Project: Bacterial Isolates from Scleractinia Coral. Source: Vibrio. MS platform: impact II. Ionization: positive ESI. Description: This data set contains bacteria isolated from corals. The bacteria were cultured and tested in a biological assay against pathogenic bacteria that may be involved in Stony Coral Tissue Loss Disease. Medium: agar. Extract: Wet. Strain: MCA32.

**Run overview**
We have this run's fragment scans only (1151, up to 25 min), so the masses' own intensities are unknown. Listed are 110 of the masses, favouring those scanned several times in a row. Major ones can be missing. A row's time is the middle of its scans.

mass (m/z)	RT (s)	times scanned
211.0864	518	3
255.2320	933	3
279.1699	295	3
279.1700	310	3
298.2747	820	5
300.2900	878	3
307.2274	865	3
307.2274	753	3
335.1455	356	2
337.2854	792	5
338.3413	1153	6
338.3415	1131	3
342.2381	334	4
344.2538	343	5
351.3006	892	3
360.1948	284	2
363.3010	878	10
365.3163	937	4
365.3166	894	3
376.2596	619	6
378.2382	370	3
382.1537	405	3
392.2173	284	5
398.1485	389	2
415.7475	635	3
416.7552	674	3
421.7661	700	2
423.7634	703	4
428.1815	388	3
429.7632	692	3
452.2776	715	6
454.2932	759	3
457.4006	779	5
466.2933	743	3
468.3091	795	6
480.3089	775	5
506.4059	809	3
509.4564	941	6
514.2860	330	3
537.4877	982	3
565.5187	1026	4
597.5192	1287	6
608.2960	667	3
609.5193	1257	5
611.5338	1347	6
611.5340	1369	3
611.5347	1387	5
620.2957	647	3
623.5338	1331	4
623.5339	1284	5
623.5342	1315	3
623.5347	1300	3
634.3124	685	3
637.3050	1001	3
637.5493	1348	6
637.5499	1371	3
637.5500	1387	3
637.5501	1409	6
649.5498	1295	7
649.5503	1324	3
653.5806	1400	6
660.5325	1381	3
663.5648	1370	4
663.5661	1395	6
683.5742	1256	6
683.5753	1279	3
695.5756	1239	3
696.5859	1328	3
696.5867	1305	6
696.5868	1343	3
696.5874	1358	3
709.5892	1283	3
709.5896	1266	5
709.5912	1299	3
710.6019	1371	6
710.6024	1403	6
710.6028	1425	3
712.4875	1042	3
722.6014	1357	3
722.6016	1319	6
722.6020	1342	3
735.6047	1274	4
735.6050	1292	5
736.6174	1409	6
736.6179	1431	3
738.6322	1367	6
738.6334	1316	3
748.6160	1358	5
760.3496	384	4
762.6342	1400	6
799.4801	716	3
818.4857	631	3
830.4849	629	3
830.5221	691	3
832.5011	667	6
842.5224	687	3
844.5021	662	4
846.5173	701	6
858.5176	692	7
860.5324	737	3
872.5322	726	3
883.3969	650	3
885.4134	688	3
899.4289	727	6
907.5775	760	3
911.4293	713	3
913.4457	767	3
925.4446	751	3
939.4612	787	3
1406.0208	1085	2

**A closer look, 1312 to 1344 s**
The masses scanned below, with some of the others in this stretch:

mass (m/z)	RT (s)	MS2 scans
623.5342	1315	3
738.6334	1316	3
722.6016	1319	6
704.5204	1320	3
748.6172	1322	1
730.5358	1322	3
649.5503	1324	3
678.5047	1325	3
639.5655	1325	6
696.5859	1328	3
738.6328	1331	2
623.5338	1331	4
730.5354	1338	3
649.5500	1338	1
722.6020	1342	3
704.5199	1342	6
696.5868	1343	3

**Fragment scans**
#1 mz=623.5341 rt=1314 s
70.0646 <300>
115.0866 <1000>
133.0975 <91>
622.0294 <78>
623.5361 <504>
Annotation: C37H71N2O5+; most likely C37H70N2O5 as [M+H]+. No structure assigned. (p = 0.97). Class: Carboxylic acids and derivatives.
Peak formulas, by exact mass: 70.0646 C4H8N+ | 115.0866 C5H11N2O+ | 133.0975 C5H13N2O2+ | 623.5361 precursor
Structure candidates for C37H70N2O5 [M+H]+, most likely first: CCCCCCC=CCCCCCCCC(=O)OC(CCCCCCCCCCCCC)CC(=O)NC(CCCN)C(=O)O (in silico), p=0.12 | CCCCCCC=CCCCCCCCC(=O)OC(CCCCCCCC)CCCCCCC(=O)NC(CCCN)C(=O)O, p=0.10 | CCCCCCC=CCCCCCCCC(=O)OC(CCCCCCC)CCCCCCCC(=O)NC(CCCN)C(=O)O (in silico), p=0.03 | something else, p=0.75

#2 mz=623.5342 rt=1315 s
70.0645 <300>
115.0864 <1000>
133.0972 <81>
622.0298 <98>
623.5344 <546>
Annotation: C37H71N2O5+; most likely C37H70N2O5 as [M+H]+. No structure assigned. (p = 0.97). Class: Carboxylic acids and derivatives.
Peak formulas, by exact mass: 70.0645 C4H8N+ | 115.0864 C5H11N2O+ | 133.0972 C5H13N2O2+ | 623.5344 precursor
Structure candidates for C37H70N2O5 [M+H]+, most likely first: CCCCCCC=CCCCCCCCC(=O)OC(CCCCCCCCCCCCC)CC(=O)NC(CCCN)C(=O)O (in silico), p=0.12 | CCCCCCC=CCCCCCCCC(=O)OC(CCCCCCCC)CCCCCCC(=O)NC(CCCN)C(=O)O, p=0.10 | CCCCCCC=CCCCCCCCC(=O)OC(CCCCCCC)CCCCCCCC(=O)NC(CCCN)C(=O)O (in silico), p=0.03 | something else, p=0.75

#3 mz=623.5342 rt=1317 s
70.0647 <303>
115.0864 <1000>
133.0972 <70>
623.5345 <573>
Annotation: C37H71N2O5+; most likely C37H70N2O5 as [M+H]+. No structure assigned. (p = 0.95). Class: Carboxylic acids and derivatives.
Peak formulas, by exact mass: 70.0647 C4H8N+ | 115.0864 C5H11N2O+ | 133.0972 C5H13N2O2+ | 623.5345 precursor
Structure candidates for C37H70N2O5 [M+H]+, most likely first: CCCCCCC=CCCCCCCCC(=O)OC(CCCCCCCCCCCCC)CC(=O)NC(CCCN)C(=O)O (in silico), p=0.12 | CCCCCCC=CCCCCCCCC(=O)OC(CCCCCCCC)CCCCCCC(=O)NC(CCCN)C(=O)O, p=0.10 | CCCCCCC=CCCCCCCCC(=O)OC(CCCCCCC)CCCCCCCC(=O)NC(CCCN)C(=O)O (in silico), p=0.03 | something else, p=0.75

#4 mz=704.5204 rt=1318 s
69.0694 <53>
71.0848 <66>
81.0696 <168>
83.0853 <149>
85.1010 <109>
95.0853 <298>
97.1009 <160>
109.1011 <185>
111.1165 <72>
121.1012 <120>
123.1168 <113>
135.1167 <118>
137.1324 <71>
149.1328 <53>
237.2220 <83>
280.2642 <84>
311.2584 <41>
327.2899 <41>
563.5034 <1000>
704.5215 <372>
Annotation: Fragments are those of a phosphatidylethanolamine. Mass fits PE 33:1, C38H74NO8P, as [M+H]+.
Peak formulas, by exact mass: 69.0694 C5H9+ | 71.0848 C5H11+ | 81.0696 C6H9+ | 83.0853 C6H11+ | 85.1010 C6H13+ | 95.0853 C7H11+ | 97.1009 C7H13+ | 109.1011 C8H13+ | 111.1165 C8H15+ | 121.1012 C9H13+ | 123.1168 C9H15+ | 135.1167 C10H15+ | 137.1324 C10H17+ | 149.1328 C11H17+ | 237.2220 C16H29O+ | 280.2642 C18H34NO+ | 311.2584 C19H35O3+ | 327.2899 C20H39O3+ | 563.5034 C36H67O4+ (loss of C2H8NO4P) | 704.5215 precursor

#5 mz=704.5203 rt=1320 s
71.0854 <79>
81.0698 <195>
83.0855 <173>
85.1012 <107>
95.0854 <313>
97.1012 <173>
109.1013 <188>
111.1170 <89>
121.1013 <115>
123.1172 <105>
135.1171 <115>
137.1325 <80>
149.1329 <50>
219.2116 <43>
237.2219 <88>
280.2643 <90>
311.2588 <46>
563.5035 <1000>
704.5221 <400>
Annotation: Lipid: PE 33:1 (C38H74NO8P, [M+H]+).
Peak formulas, by exact mass: 71.0854 C5H11+ | 81.0698 C6H9+ | 83.0855 C6H11+ | 85.1012 C6H13+ | 95.0854 C7H11+ | 97.1012 C7H13+ | 109.1013 C8H13+ | 111.1170 C8H15+ | 121.1013 C9H13+ | 123.1172 C9H15+ | 135.1171 C10H15+ | 137.1325 C10H17+ | 149.1329 C11H17+ | 219.2116 C16H27+ | 237.2219 C16H29O+ | 280.2643 C18H34NO+ | 311.2588 C19H35O3+ | 563.5035 C36H67O4+ (loss of C2H8NO4P) | 704.5221 precursor

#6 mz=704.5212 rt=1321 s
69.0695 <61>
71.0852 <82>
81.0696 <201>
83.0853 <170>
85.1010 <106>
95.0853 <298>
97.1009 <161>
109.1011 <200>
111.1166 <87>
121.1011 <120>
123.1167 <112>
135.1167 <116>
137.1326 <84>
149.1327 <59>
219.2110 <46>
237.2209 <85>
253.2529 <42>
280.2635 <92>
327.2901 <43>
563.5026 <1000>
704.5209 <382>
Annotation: Lipid: PE 33:1 (C38H74NO8P, [M+H]+).
Peak formulas, by exact mass: 69.0695 C5H9+ | 71.0852 C5H11+ | 81.0696 C6H9+ | 83.0853 C6H11+ | 85.1010 C6H13+ | 95.0853 C7H11+ | 97.1009 C7H13+ | 109.1011 C8H13+ | 111.1166 C8H15+ | 121.1011 C9H13+ | 123.1167 C9H15+ | 135.1167 C10H15+ | 137.1326 C10H17+ | 149.1327 C11H17+ | 219.2110 C16H27+ | 237.2209 C16H29O+ | 253.2529 C17H33O+ | 280.2635 C18H34NO+ | 327.2901 C20H39O3+ | 563.5026 C36H67O4+ (loss of C2H8NO4P) | 704.5209 precursor

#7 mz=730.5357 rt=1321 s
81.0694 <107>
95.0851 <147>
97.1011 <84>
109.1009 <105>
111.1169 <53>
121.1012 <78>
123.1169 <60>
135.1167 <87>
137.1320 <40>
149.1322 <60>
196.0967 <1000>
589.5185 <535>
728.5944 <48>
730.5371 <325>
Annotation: PE 35:2, C40H76NO8P, [M+H]+; phosphatidylethanolamine by its class-specific fragments.
Peak formulas, by exact mass: 81.0694 C6H9+ | 95.0851 C7H11+ | 97.1011 C7H13+ | 109.1009 C8H13+ | 111.1169 C8H15+ | 121.1012 C9H13+ | 123.1169 C9H15+ | 135.1167 C10H15+ | 137.1320 C10H17+ | 149.1322 C11H17+ | 196.0967 C10H14NO3+ | 589.5185 C38H69O4+ (loss of C2H8NO4P) | 730.5371 precursor

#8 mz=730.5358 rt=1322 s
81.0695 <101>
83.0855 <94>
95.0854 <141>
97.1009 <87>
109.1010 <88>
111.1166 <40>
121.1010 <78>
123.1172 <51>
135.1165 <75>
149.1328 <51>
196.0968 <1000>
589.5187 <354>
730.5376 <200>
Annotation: Fragments are those of a phosphatidylethanolamine. Mass fits PE 35:2, C40H76NO8P, as [M+H]+.
Peak formulas, by exact mass: 81.0695 C6H9+ | 83.0855 C6H11+ | 95.0854 C7H11+ | 97.1009 C7H13+ | 109.1010 C8H13+ | 111.1166 C8H15+ | 121.1010 C9H13+ | 123.1172 C9H15+ | 135.1165 C10H15+ | 149.1328 C11H17+ | 196.0968 C10H14NO3+ | 589.5187 C38H69O4+ (loss of C2H8NO4P) | 730.5376 precursor

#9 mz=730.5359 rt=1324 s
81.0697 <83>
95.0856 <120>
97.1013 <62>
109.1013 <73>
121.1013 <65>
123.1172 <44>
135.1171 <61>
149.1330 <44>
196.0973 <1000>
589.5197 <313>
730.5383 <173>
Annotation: phosphatidylethanolamine; PE 35:2; C40H76NO8P; [M+H]+.
Peak formulas, by exact mass: 81.0697 C6H9+ | 95.0856 C7H11+ | 97.1013 C7H13+ | 109.1013 C8H13+ | 121.1013 C9H13+ | 123.1172 C9H15+ | 135.1171 C10H15+ | 149.1330 C11H17+ | 196.0973 C10H14NO3+ | 589.5197 C38H69O4+ (loss of C2H8NO4P) | 730.5383 precursor

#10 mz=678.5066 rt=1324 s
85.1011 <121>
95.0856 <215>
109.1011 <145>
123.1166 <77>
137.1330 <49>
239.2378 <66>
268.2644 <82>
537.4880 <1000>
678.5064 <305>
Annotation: [M+H]+ of PE 31:0, C36H72NO8P (rule-based lipid annotation). Sum composition; the individual chains are not resolved.
Peak formulas, by exact mass: 85.1011 C6H13+ | 95.0856 C7H11+ | 109.1011 C8H13+ | 123.1166 C9H15+ | 137.1330 C10H17+ | 239.2378 C16H31O+ | 268.2644 C17H34NO+ | 537.4880 C34H65O4+ (loss of C2H8NO4P) | 678.5064 precursor

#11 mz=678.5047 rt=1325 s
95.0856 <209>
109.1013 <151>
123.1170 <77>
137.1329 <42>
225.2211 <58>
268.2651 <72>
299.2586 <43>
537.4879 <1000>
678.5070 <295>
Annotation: [M+H]+ of PE 31:0, C36H72NO8P (rule-based lipid annotation).
Peak formulas, by exact mass: 95.0856 C7H11+ | 109.1013 C8H13+ | 123.1170 C9H15+ | 137.1329 C10H17+ | 225.2211 C15H29O+ | 299.2586 C18H35O3+ | 537.4879 C34H65O4+ (loss of C2H8NO4P) | 678.5070 precursor

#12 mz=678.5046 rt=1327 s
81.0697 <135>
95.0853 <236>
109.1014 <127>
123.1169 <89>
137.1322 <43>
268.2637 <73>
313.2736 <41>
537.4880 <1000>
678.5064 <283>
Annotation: [M+H]+ of PE 31:0, C36H72NO8P (rule-based lipid annotation).
Peak formulas, by exact mass: 81.0697 C6H9+ | 95.0853 C7H11+ | 109.1014 C8H13+ | 123.1169 C9H15+ | 137.1322 C10H17+ | 268.2637 C17H34NO+ | 313.2736 C19H37O3+ | 537.4880 C34H65O4+ (loss of C2H8NO4P) | 678.5064 precursor

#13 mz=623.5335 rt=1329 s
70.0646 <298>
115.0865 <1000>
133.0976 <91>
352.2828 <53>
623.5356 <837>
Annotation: C37H71N2O5+; most likely C37H70N2O5 as [M+H]+. No structure assigned. (p = 0.98). Class: Carboxylic acids and derivatives.
Peak formulas, by exact mass: 70.0646 C4H8N+ | 115.0865 C5H11N2O+ | 133.0976 C5H13N2O2+ | 623.5356 precursor

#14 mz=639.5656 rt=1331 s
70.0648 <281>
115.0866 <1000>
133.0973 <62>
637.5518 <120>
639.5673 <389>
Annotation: C38H75N2O5+; most likely C38H74N2O5 as [M+H]+. No structure assigned. (p = 0.97). Class: Carboxylic acids and derivatives.
Peak formulas, by exact mass: 70.0648 C4H8N+ | 115.0866 C5H11N2O+ | 133.0973 C5H13N2O2+ | 639.5673 precursor
Structure candidates for C38H74N2O5 [M+H]+, most likely first: CCCCCCCCCCCCCCCCC(=O)OC(CCCCCCCCCCCCC)CC(=O)NC(CCCN)C(=O)O (in silico), p=0.08 | CCCCCCCCCCCCCCCCC(=O)OC(CCCCCCCC)CCCCCCC(=O)NC(CCCN)C(=O)O, p=0.03 | CC(C)CCCCCCCCCCCCCC(=O)OC(CCCCCCCCCCC(C)C)CC(=O)NC(CCCN)C(=O)O (in silico), p=0.03 | something else, p=0.86

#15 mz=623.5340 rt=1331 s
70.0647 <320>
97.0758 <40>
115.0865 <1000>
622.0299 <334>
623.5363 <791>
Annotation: C37H71N2O5+; most likely C37H70N2O5 as [M+H]+. No structure assigned. (p = 0.99). Class: Carboxylic acids and derivatives.
Peak formulas, by exact mass: 70.0647 C4H8N+ | 97.0758 C5H9N2+ | 115.0865 C5H11N2O+ | 623.5363 precursor

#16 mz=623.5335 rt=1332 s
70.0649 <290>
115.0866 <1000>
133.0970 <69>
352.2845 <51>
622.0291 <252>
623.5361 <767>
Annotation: C37H71N2O5+; most likely C37H70N2O5 as [M+H]+. No structure assigned. (p = 0.96). Class: Carboxylic acids and derivatives.
Peak formulas, by exact mass: 70.0649 C4H8N+ | 115.0866 C5H11N2O+ | 133.0970 C5H13N2O2+ | 352.2845 C21H38NO3+ | 623.5361 precursor
Structure candidates for C37H70N2O5 [M+H]+, most likely first: CCCCCCC=CCCCCCCCC(=O)OC(CCCCCCCCCCCCC)CC(=O)NC(CCCN)C(=O)O (in silico), p=0.12 | CCCCCCC=CCCCCCCCC(=O)OC(CCCCCCCC)CCCCCCC(=O)NC(CCCN)C(=O)O, p=0.10 | CCCCCCC=CCCCCCCCC(=O)OC(CCCCCCC)CCCCCCCC(=O)NC(CCCN)C(=O)O (in silico), p=0.03 | something else, p=0.75

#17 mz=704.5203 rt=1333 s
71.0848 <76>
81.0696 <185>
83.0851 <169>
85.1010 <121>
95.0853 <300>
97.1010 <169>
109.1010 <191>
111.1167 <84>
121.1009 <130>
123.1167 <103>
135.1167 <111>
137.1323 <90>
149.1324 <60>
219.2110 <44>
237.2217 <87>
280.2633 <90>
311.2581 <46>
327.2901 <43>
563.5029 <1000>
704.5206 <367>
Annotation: [M+H]+ of PE 33:1, C38H74NO8P (rule-based lipid annotation).
Peak formulas, by exact mass: 71.0848 C5H11+ | 81.0696 C6H9+ | 83.0851 C6H11+ | 85.1010 C6H13+ | 95.0853 C7H11+ | 97.1010 C7H13+ | 109.1010 C8H13+ | 111.1167 C8H15+ | 121.1009 C9H13+ | 123.1167 C9H15+ | 135.1167 C10H15+ | 137.1323 C10H17+ | 149.1324 C11H17+ | 219.2110 C16H27+ | 237.2217 C16H29O+ | 280.2633 C18H34NO+ | 311.2581 C19H35O3+ | 327.2901 C20H39O3+ | 563.5029 C36H67O4+ (loss of C2H8NO4P) | 704.5206 precursor

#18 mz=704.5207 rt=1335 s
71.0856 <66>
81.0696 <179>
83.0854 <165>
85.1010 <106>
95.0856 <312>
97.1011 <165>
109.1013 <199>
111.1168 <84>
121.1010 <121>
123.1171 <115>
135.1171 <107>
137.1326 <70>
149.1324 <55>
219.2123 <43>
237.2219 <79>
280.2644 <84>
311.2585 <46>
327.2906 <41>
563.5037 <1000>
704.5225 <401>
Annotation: Level 3: PE 33:1 | C38H74NO8P | [M+H]+.
Peak formulas, by exact mass: 71.0856 C5H11+ | 81.0696 C6H9+ | 83.0854 C6H11+ | 85.1010 C6H13+ | 95.0856 C7H11+ | 97.1011 C7H13+ | 109.1013 C8H13+ | 111.1168 C8H15+ | 121.1010 C9H13+ | 123.1171 C9H15+ | 135.1171 C10H15+ | 137.1326 C10H17+ | 149.1324 C11H17+ | 237.2219 C16H29O+ | 280.2644 C18H34NO+ | 311.2585 C19H35O3+ | 327.2906 C20H39O3+ | 563.5037 C36H67O4+ (loss of C2H8NO4P) | 704.5225 precursor

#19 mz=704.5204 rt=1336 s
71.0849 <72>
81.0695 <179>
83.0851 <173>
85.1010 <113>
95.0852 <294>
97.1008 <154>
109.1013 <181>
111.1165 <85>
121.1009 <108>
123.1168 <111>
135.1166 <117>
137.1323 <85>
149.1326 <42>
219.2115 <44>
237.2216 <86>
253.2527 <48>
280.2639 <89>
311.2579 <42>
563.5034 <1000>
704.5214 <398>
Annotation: phosphatidylethanolamine; PE 33:1; C38H74NO8P; [M+H]+.
Peak formulas, by exact mass: 71.0849 C5H11+ | 81.0695 C6H9+ | 83.0851 C6H11+ | 85.1010 C6H13+ | 95.0852 C7H11+ | 97.1008 C7H13+ | 109.1013 C8H13+ | 111.1165 C8H15+ | 121.1009 C9H13+ | 123.1168 C9H15+ | 135.1166 C10H15+ | 137.1323 C10H17+ | 149.1326 C11H17+ | 219.2115 C16H27+ | 237.2216 C16H29O+ | 253.2527 C17H33O+ | 280.2639 C18H34NO+ | 311.2579 C19H35O3+ | 563.5034 C36H67O4+ (loss of C2H8NO4P) | 704.5214 precursor

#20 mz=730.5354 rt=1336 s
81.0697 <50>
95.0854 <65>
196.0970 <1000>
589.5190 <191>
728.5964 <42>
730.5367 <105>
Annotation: C40H77NO8P+; most likely C40H76NO8P as [M+H]+. No structure assigned. (p = 0.97). Class: Glycerophospholipids.
Peak formulas, by exact mass: 81.0697 C6H9+ | 95.0854 C7H11+ | 196.0970 C10H14NO3+ | 589.5190 C38H69O4+ (loss of C2H8NO4P) | 730.5367 precursor

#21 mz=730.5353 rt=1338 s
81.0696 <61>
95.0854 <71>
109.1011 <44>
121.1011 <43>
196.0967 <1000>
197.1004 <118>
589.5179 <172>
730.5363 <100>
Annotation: C40H77NO8P+; most likely C40H76NO8P as [M+H]+. No structure assigned. (p = 0.96). Class: Glycerophospholipids.
Peak formulas, by exact mass: 81.0696 C6H9+ | 95.0854 C7H11+ | 109.1011 C8H13+ | 121.1011 C9H13+ | 196.0967 C10H14NO3+ | 589.5179 C38H69O4+ (loss of C2H8NO4P) | 730.5363 precursor

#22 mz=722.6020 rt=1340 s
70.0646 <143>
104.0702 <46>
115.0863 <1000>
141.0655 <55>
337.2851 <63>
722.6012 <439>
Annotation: Low-mass fragments fit 141.0655 C6H9N2O2+, 115.0863 C5H11N2O+, 70.0646 C4H8N+.

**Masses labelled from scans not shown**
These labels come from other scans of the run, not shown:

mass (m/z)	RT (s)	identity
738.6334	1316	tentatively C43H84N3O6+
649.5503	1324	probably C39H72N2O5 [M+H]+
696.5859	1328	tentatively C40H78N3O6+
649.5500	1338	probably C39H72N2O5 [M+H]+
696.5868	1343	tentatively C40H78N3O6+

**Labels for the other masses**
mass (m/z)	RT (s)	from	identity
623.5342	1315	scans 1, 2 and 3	probably C37H70N2O5 [M+H]+
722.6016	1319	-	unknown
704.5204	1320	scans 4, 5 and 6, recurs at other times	PE 33:1, C38H74NO8P [M+H]+ (perhaps background, or a peak's tail)
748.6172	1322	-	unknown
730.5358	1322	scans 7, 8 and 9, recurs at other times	PE 35:2, C40H76NO8P [M+H]+ (perhaps background, or a peak's tail)
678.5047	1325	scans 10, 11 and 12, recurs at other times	PE 31:0, C36H72NO8P [M+H]+ (perhaps background, or a peak's tail)
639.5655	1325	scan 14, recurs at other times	probably C38H74N2O5 [M+H]+ (perhaps background, or a peak's tail)
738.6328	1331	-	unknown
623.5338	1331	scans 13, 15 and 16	probably C37H70N2O5 [M+H]+
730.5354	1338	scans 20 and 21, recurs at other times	probably C40H76NO8P [M+H]+ (perhaps background, or a peak's tail)
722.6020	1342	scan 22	unknown
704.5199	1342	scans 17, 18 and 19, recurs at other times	PE 33:1, C38H74NO8P [M+H]+ (perhaps background, or a peak's tail)